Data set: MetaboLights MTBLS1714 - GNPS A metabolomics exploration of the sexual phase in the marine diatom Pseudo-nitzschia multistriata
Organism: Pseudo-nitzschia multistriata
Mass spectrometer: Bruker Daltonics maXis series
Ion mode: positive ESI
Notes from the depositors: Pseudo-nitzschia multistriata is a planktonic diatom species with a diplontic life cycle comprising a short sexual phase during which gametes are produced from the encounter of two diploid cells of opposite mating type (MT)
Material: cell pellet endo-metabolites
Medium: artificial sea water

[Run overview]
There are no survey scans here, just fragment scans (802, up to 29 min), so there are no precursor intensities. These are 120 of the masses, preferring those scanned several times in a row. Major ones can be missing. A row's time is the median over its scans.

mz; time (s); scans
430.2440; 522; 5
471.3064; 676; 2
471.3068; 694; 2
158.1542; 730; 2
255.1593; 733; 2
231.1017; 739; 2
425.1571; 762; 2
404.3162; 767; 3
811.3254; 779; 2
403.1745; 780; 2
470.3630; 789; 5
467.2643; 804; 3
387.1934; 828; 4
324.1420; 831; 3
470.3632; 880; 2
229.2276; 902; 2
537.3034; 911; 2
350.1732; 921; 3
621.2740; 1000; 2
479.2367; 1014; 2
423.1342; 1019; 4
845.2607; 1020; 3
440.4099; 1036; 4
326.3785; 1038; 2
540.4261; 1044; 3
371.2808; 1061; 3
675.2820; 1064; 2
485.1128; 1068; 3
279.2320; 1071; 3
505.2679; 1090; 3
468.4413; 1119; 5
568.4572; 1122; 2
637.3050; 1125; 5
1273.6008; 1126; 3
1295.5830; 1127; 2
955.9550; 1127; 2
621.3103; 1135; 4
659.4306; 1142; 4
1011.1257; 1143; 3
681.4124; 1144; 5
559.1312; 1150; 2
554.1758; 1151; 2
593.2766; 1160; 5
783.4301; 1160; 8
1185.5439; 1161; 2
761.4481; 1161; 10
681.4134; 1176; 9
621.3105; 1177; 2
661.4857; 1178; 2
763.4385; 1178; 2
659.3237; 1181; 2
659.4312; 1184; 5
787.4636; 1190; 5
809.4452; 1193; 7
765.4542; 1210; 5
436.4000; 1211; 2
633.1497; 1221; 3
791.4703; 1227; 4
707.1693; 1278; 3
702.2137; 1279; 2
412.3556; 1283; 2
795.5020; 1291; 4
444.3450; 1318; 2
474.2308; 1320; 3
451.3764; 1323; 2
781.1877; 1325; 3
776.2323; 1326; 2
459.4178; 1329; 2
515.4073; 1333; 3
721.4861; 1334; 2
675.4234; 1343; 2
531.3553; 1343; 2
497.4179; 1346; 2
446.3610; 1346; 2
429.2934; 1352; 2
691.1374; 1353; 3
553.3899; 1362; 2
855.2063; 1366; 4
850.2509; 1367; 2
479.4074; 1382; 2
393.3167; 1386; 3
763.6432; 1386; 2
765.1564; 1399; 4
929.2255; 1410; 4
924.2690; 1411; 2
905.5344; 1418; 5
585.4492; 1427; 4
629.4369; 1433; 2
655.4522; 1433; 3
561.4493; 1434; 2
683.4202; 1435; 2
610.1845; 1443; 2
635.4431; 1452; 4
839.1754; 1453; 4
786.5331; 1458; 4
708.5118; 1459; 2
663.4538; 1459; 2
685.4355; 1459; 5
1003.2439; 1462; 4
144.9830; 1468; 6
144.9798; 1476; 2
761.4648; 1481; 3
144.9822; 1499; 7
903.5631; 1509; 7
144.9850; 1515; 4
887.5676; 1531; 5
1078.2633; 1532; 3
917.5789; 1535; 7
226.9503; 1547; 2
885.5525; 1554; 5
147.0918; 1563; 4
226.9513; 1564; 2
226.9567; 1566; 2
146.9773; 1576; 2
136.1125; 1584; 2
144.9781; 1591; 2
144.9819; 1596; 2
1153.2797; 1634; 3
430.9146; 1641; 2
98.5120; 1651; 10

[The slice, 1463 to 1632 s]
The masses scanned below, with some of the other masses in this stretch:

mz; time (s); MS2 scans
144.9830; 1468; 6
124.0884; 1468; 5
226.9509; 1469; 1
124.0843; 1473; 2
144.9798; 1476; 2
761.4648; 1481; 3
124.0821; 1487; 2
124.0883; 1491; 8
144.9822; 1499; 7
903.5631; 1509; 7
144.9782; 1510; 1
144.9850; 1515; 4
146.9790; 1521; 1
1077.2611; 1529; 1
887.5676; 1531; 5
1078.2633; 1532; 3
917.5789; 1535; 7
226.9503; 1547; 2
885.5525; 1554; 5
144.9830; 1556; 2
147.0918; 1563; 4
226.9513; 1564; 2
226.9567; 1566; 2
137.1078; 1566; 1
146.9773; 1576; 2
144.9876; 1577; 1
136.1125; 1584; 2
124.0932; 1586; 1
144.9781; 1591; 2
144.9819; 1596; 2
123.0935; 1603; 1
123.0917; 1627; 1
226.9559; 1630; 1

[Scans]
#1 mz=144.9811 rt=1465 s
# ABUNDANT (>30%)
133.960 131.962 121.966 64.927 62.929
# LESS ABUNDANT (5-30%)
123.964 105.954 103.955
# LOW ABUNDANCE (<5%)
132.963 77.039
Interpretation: Reads as inorganic or metal-containing ion. (p = 0.80)

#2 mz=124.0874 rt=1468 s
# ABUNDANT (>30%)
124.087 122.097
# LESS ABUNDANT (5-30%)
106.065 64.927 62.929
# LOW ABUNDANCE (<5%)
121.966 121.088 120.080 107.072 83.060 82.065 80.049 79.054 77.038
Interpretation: Tentative composition C6H10N3+.

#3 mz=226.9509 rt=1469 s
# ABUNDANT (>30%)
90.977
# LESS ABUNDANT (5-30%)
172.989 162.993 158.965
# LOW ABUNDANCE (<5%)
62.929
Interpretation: Reads as salt cluster ion. (p = 0.80)

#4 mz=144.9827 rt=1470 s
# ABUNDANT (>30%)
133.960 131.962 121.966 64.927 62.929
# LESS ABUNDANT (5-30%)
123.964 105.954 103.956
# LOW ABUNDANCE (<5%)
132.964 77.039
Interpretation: Reads as inorganic or metal-containing ion. (p = 0.80)

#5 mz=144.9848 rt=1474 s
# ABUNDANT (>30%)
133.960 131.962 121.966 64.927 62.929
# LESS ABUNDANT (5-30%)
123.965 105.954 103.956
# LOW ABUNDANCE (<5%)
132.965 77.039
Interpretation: Reads as inorganic or metal-containing ion. (p = 0.80)

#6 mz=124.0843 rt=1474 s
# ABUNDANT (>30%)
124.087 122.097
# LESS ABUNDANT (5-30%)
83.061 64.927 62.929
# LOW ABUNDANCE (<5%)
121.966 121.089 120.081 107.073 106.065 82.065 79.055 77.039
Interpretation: Unknown.

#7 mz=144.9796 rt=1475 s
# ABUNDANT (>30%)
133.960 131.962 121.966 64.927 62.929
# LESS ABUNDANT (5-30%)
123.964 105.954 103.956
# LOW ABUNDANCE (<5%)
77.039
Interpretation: Reads as inorganic or metal-containing ion. (p = 0.80)

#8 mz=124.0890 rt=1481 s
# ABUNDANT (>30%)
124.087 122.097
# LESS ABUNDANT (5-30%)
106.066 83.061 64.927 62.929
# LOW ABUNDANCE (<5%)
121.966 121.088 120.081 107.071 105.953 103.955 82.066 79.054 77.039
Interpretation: Small ions: 83.061 C4H7N2+, 79.054 C6H7+, 77.039 C6H5+.

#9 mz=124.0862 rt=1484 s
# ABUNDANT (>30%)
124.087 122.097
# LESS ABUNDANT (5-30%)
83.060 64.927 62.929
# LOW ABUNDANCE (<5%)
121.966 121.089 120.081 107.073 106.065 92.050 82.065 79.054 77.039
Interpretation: Small ions: 83.060 C4H7N2+, 79.054 C6H7+.

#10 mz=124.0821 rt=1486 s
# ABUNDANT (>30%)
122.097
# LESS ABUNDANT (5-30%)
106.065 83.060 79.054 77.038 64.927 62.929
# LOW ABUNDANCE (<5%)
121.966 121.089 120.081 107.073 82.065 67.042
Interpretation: No confident match or formula.

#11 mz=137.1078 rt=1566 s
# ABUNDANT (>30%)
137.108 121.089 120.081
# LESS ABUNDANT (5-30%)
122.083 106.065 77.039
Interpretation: Ion C8H13N2+, likely [M+H]+ of C8H12N2; structure open. (p = 0.89).
Assigned peaks: 77.039 C6H5+ (loss of C2H8N2) | 106.065 C7H8N+ (loss of CH5N) | 120.081 C8H10N+ (loss of NH3) | 121.089 C8H11N+• | 137.108 precursor

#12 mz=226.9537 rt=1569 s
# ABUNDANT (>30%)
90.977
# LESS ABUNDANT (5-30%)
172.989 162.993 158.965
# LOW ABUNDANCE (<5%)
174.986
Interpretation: Reads as salt cluster ion. This scan alone may not settle the call. (p = 0.78)

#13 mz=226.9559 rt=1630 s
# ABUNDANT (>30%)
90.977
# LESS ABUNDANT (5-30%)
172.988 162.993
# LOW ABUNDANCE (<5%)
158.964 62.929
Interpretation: Reads as inorganic or metal-containing ion. (p = 0.80)

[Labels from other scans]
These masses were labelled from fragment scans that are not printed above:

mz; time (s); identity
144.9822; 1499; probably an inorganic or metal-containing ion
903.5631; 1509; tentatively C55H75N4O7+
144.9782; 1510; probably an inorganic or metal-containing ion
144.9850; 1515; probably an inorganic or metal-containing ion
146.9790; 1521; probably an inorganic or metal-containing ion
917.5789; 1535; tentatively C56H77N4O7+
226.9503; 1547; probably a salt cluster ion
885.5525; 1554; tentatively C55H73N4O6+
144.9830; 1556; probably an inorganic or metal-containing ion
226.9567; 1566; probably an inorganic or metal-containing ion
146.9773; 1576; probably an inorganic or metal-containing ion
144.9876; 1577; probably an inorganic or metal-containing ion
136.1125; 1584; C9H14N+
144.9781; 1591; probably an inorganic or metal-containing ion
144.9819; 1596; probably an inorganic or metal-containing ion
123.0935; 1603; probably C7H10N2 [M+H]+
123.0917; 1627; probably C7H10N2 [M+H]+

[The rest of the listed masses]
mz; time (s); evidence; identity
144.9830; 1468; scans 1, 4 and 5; probably an inorganic or metal-containing ion
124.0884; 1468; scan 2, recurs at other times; tentatively C6H10N3+ (perhaps background, or a peak's tail)
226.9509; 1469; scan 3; probably a salt cluster ion
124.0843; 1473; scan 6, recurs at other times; not assigned (perhaps background, or a peak's tail)
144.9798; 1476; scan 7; probably an inorganic or metal-containing ion
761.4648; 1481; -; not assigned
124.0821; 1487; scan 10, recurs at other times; not assigned (perhaps background, or a peak's tail)
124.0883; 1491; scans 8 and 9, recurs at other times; not assigned (perhaps background, or a peak's tail)
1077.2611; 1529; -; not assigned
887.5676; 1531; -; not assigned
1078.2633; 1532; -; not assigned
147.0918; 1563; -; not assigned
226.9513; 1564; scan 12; probably a salt cluster ion
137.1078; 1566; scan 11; probably C8H12N2 [M+H]+
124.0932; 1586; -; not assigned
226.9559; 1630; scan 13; probably an inorganic or metal-containing ion